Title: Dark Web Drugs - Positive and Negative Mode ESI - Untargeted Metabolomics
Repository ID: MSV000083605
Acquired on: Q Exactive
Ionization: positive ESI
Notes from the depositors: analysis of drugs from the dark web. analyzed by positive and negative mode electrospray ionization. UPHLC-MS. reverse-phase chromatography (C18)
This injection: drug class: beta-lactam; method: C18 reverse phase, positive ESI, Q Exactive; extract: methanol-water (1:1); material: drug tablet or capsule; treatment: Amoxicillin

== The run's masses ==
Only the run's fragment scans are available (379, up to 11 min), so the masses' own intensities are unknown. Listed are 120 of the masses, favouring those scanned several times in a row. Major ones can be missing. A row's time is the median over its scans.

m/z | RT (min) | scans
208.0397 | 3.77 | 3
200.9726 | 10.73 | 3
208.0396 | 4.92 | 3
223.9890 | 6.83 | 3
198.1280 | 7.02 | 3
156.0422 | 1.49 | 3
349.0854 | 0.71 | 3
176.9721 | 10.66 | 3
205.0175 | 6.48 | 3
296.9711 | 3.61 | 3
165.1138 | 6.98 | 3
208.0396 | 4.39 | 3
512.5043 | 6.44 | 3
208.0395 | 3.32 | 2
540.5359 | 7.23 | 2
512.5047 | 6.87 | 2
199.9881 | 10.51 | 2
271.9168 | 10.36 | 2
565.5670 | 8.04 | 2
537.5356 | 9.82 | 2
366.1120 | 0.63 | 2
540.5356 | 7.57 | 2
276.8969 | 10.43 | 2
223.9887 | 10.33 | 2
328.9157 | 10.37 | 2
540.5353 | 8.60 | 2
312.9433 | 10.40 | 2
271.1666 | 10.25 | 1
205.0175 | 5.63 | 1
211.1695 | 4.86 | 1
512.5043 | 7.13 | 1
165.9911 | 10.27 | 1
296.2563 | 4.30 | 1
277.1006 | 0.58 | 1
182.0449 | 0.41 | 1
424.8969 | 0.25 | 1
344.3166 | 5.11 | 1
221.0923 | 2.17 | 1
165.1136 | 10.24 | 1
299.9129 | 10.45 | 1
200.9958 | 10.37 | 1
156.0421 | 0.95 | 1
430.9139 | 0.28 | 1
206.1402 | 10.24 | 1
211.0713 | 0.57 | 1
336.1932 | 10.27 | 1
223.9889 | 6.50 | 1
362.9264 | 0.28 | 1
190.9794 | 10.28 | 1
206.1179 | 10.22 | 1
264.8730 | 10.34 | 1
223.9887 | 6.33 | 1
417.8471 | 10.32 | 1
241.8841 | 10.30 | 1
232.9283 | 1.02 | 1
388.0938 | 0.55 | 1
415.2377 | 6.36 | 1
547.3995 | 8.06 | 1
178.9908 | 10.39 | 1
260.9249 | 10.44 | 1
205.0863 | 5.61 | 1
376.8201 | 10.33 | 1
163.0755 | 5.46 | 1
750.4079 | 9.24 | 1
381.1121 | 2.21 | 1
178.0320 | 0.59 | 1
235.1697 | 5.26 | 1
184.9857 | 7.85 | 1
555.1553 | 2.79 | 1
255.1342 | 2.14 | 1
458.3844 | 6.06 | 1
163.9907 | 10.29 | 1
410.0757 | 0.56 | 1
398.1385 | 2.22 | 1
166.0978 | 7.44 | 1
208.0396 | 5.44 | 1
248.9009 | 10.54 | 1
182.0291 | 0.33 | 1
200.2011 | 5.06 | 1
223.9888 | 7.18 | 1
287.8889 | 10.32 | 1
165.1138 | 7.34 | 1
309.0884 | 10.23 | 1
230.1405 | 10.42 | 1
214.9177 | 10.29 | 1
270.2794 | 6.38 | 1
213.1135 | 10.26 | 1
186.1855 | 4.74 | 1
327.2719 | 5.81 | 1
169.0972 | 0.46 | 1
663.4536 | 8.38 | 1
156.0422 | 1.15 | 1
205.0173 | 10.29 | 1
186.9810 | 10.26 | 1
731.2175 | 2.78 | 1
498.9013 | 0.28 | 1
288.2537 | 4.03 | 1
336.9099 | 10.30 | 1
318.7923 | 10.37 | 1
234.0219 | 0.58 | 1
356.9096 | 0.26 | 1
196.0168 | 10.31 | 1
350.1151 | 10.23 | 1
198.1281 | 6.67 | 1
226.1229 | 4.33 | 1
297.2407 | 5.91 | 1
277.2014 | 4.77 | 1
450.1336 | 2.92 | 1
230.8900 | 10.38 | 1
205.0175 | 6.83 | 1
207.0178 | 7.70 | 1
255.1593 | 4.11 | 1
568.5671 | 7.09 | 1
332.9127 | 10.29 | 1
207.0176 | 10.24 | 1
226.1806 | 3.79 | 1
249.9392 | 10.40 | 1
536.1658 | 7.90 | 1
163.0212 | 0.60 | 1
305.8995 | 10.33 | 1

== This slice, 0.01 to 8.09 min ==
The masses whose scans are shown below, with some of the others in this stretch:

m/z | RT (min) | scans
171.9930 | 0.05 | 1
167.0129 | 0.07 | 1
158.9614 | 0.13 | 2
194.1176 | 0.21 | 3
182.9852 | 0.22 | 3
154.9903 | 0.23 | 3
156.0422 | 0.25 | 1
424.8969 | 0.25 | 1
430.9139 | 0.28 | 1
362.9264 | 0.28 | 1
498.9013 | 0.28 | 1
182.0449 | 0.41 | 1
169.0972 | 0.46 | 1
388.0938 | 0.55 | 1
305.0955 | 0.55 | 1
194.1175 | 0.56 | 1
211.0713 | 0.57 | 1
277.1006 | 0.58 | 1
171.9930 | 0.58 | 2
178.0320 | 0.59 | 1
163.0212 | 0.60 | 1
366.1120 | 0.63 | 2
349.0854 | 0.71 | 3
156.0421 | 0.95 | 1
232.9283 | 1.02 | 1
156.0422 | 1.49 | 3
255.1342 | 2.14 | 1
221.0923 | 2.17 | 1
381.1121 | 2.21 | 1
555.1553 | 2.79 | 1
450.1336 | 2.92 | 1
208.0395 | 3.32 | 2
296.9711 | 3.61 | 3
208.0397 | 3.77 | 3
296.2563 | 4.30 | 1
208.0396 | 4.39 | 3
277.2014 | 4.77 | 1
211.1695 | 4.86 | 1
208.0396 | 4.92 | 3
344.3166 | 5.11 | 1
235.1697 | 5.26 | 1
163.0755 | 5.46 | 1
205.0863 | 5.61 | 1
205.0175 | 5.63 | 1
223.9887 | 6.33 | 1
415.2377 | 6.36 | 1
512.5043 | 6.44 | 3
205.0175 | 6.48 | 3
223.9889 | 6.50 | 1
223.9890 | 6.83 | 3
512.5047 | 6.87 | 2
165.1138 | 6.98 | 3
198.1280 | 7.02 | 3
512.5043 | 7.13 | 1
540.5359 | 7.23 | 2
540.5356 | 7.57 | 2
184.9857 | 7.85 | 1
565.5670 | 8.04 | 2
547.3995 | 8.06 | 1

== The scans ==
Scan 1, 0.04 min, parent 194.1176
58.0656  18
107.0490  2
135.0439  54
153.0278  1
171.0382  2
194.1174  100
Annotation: [M]+ of C11H16NO2; best candidate, uncertain: (4-carboxyphenyl)methyl-trimethylazanium, C[N+](C)(C)Cc1ccc(C(=O)O)cc1.
Peak formulas, by exact mass:
194.1174 = precursor
135.0439 = C8H7O2+
58.0656 = C3H8N+
Structure candidates for C11H16NO2 [M]+, most likely first:
(4-carboxyphenyl)methyl-trimethylazanium, C[N+](C)(C)Cc1ccc(C(=O)O)cc1: 0.58
(3-carboxyphenyl)methyl-trimethylazanium, C[N+](C)(C)Cc1cccc(C(=O)O)c1: 0.06
none of these: 0.36

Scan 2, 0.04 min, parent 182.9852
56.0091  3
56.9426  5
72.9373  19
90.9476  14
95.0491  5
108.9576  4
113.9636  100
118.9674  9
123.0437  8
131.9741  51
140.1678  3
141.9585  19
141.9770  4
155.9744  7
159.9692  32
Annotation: Likely inorganic or metal-containing ion.

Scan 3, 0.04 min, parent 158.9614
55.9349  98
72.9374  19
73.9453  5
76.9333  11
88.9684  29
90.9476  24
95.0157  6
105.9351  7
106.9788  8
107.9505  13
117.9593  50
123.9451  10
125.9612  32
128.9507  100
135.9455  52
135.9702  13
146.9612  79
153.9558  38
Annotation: Likely salt cluster ion.

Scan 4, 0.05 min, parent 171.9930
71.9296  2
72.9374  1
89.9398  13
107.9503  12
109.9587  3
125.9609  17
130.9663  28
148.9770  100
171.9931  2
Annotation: Likely inorganic or metal-containing ion.

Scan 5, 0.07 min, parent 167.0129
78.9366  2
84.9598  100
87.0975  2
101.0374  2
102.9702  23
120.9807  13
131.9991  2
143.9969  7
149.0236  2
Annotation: Likely inorganic or metal-containing ion.

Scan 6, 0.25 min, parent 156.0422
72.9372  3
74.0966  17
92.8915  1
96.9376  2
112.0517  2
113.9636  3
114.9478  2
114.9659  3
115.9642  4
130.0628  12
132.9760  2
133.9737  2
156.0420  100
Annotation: Mass differences fit CO2 to 112.0517.

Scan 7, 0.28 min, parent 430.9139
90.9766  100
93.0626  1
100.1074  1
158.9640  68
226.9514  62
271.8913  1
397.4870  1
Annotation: Likely salt cluster ion.

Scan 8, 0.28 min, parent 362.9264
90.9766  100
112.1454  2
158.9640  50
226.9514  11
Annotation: Likely salt cluster ion.

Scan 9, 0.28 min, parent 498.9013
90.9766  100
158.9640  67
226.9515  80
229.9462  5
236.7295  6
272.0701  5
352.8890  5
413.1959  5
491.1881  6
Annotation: Likely salt cluster ion.

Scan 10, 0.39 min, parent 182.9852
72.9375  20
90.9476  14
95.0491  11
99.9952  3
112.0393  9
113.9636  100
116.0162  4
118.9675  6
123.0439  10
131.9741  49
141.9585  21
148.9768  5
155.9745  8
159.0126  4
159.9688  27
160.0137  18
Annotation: Likely inorganic or metal-containing ion.

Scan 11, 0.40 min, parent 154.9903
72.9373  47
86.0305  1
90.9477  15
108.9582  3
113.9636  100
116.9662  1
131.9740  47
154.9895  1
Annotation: Likely inorganic or metal-containing ion.

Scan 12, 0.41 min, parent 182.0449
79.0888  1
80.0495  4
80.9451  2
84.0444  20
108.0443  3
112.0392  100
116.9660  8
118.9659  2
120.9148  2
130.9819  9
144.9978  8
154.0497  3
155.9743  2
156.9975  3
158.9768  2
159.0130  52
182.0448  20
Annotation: The ion is C8H8NO4+.
Peak formulas, by exact mass:
182.0448 = precursor
112.0392 = C5H6NO2+
84.0444 = C4H6NO+

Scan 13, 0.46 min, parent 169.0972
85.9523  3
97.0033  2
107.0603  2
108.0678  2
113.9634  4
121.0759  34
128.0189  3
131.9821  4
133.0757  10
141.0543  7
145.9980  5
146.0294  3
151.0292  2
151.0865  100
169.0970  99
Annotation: C8H13N2O2+; most likely C8H12N2O2 as [M+H]+. No structure assigned. Class: Diazines.
Peak formulas, by exact mass:
169.0970 = precursor
151.0865 = C8H11N2O+
133.0757 = C8H9N2+
121.0759 = C7H9N2+
Structure candidates for C8H12N2O2 [M+H]+, most likely first:
2-[5-(2-hydroxyethyl)pyrazin-2-yl]ethanol, OCCc1cnc(CCO)cn1: 0.24
2-[6-(2-hydroxyethyl)pyrazin-2-yl]ethanol, OCCc1cncc(CCO)n1: 0.15
2-[3-(2-hydroxyethyl)pyrazin-2-yl]ethanol, OCCc1nccnc1CCO: 0.04
none of these: 0.57

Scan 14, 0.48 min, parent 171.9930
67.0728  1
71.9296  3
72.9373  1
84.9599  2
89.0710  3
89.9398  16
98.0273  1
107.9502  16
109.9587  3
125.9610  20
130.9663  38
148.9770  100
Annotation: Likely inorganic or metal-containing ion.

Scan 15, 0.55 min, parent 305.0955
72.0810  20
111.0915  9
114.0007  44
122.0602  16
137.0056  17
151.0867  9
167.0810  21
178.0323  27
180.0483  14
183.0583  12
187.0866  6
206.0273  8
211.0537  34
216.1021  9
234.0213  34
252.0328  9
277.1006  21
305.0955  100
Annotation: C15H17N2O3S+; most likely C15H16N2O3S as [M+H]+. No structure assigned.
Peak formulas, by exact mass:
305.0955 = precursor
277.1006 = C14H17N2O2S+
234.0213 = C11H8NO3S+
216.1021 = C13H14NO2+
211.0537 = C9H11N2O2S+
206.0273 = C10H8NO2S+
187.0866 = C11H11N2O+
183.0583 = C8H11N2OS+
180.0483 = C9H10NOS+
178.0323 = C9H8NOS+
167.0810 = C8H11N2O2+
151.0867 = C8H11N2O+
137.0056 = C7H5OS+
122.0602 = C7H8NO+
114.0007 = C4H4NOS+
111.0915 = C6H11N2+
72.0810 = C4H10N+

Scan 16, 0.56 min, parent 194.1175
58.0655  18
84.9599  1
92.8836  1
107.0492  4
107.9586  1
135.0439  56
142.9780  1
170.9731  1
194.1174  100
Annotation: [M]+ of C11H16NO2; best candidate, uncertain: (4-carboxyphenyl)methyl-trimethylazanium, C[N+](C)(C)Cc1ccc(C(=O)O)cc1.
Peak formulas, by exact mass:
194.1174 = precursor
135.0439 = C8H7O2+
107.0492 = C7H7O+
58.0655 = C3H8N+
Structure candidates for C11H16NO2 [M]+, most likely first:
(4-carboxyphenyl)methyl-trimethylazanium, C[N+](C)(C)Cc1ccc(C(=O)O)cc1: 0.58
(3-carboxyphenyl)methyl-trimethylazanium, C[N+](C)(C)Cc1cccc(C(=O)O)c1: 0.06
none of these: 0.36

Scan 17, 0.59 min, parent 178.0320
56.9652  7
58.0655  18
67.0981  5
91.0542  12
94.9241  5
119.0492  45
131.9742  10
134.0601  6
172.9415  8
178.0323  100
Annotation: C9H8NOS+; most likely C9H7NOS as [M+H]+. No structure assigned. A better scan would help confirm this.
Peak formulas, by exact mass:
178.0323 = precursor
134.0601 = C8H8NO+
119.0492 = C8H7O+
91.0542 = C7H7+
Structure candidates for C9H7NOS [M+H]+, most likely first:
3-methylbenzoyl isothiocyanate, Cc1cccc(C(=O)N=C=S)c1: 0.13
4-isothiocyanato-2,3-dihydro-1-benzofuran, S=C=Nc1cccc2c1CCO2: 0.06
2-methylbenzoyl isothiocyanate, Cc1ccccc1C(=O)N=C=S: 0.04
4-methylbenzoyl isothiocyanate, Cc1ccc(C(=O)N=C=S)cc1: 0.04
none of these: 0.73

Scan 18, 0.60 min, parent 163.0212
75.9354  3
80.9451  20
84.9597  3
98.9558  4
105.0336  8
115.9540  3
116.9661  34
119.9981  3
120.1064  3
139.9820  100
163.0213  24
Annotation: Likely inorganic or metal-containing ion.

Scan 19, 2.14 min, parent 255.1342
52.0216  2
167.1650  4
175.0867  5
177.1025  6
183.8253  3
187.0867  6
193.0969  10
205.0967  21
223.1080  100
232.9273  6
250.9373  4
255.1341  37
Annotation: C12H19N2O4+; most likely C12H18N2O4 as [M+H]+. No structure assigned.
Peak formulas, by exact mass:
255.1341 = precursor
223.1080 = C11H15N2O3+
205.0967 = C11H13N2O2+
193.0969 = C10H13N2O2+
187.0867 = C11H11N2O+
177.1025 = C10H13N2O+
175.0867 = C10H11N2O+

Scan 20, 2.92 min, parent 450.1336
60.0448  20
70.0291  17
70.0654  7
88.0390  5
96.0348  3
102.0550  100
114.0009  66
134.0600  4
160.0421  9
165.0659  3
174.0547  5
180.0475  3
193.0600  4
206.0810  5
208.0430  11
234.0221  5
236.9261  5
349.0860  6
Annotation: Level 4: C20H23N3O7S | [M+H]+.
Peak formulas, by exact mass:
349.0860 = C16H17N2O5S+
234.0221 = C11H8NO3S+
208.0430 = C10H10NO2S+
206.0810 = C11H12NO3+
193.0600 = C9H9N2O3+
174.0547 = C10H8NO2+
160.0421 = C6H10NO2S+
114.0009 = C4H4NOS+
102.0550 = C4H8NO2+
88.0390 = C3H6NO2+
70.0654 = C4H8N+
70.0291 = C3H4NO+
60.0448 = C2H6NO+

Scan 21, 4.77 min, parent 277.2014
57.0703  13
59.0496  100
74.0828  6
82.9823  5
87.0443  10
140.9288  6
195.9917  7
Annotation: C14H29O5+; most likely C14H28O5 as [M+H]+. No structure assigned.
Peak formulas, by exact mass:
87.0443 = C4H7O2+
59.0496 = C3H7O+
57.0703 = C4H9+

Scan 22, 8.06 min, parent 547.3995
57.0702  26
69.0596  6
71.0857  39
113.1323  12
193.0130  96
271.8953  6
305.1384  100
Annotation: The ion is C33H55O6+. Class: Benzene and substituted derivatives.
Peak formulas, by exact mass:
305.1384 = C17H21O5+
193.0130 = C9H5O5+
113.1323 = C8H17+
71.0857 = C5H11+
57.0702 = C4H9+

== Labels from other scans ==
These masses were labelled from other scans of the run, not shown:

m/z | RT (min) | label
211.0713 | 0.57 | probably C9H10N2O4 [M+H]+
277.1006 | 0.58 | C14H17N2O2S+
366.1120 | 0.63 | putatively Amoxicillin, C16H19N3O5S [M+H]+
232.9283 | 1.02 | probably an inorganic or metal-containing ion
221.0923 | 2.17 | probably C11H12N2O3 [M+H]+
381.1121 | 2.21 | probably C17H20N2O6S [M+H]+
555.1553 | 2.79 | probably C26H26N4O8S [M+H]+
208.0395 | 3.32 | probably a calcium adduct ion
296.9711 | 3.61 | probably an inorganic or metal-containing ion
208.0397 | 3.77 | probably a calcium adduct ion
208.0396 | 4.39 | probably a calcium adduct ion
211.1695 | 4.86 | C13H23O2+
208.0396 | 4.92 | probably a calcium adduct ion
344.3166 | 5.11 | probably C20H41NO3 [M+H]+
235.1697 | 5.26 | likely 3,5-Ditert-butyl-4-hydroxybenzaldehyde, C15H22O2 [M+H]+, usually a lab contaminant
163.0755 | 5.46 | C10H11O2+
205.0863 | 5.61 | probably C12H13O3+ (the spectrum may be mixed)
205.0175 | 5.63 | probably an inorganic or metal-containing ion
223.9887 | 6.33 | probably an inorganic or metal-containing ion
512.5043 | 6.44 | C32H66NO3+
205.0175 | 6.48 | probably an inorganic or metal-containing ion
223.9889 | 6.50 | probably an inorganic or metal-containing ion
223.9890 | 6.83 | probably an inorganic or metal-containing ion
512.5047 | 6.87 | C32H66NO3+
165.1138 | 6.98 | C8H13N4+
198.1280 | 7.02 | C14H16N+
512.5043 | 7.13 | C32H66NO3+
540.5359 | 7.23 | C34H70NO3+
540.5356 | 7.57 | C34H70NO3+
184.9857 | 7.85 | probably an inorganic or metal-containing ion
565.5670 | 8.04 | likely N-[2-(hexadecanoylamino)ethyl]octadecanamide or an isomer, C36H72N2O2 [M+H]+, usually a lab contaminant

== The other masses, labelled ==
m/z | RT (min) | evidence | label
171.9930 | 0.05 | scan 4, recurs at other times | probably an inorganic or metal-containing ion (perhaps background, or a peak's tail)
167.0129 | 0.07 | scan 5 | probably an inorganic or metal-containing ion
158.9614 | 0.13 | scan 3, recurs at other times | probably a salt cluster ion (perhaps background, or a peak's tail)
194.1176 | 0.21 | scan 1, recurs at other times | tentatively (4-carboxyphenyl)methyl-trimethylazanium, C11H16NO2 [M]+, usually a lab contaminant (perhaps background, or a peak's tail)
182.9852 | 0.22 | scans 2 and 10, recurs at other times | probably an inorganic or metal-containing ion (perhaps background, or a peak's tail)
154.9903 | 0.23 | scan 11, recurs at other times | probably an inorganic or metal-containing ion (perhaps background, or a peak's tail)
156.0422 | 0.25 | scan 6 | unlabelled
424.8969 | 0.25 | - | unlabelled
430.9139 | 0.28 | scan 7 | probably a salt cluster ion
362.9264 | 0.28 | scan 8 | probably a salt cluster ion
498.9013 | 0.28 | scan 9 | probably a salt cluster ion
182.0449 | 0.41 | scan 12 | C8H8NO4+
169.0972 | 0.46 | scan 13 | probably C8H12N2O2 [M+H]+
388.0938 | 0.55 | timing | probably [M+Na]+ of the molecule that gives 366.1120 (putatively Amoxicillin)
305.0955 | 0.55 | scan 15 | probably C15H16N2O3S [M+H]+
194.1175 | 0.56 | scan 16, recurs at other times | tentatively (4-carboxyphenyl)methyl-trimethylazanium, C11H16NO2 [M]+, usually a lab contaminant (perhaps background, or a peak's tail)
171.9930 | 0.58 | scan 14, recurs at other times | probably an inorganic or metal-containing ion (perhaps background, or a peak's tail)
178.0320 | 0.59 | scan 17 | probably C9H7NOS [M+H]+
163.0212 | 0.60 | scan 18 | probably an inorganic or metal-containing ion
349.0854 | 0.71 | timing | probably [M+H-NH3]+ of the molecule that gives 366.1120 (putatively Amoxicillin)
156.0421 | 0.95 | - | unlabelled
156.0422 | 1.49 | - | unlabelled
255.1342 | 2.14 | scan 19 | probably C12H18N2O4 [M+H]+
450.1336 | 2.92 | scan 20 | probably C20H23N3O7S [M+H]+
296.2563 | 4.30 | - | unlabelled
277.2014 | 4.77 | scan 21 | probably C14H28O5 [M+H]+
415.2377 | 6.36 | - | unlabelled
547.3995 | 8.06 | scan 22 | C33H55O6+

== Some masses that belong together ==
- At 0.63 min, 3 masses probably come from one molecule, putatively Amoxicillin (C16H19N3O5S): 366.1120 [M+H]+, 388.0938 [M+Na]+ and 349.0854 [M+H-NH3]+.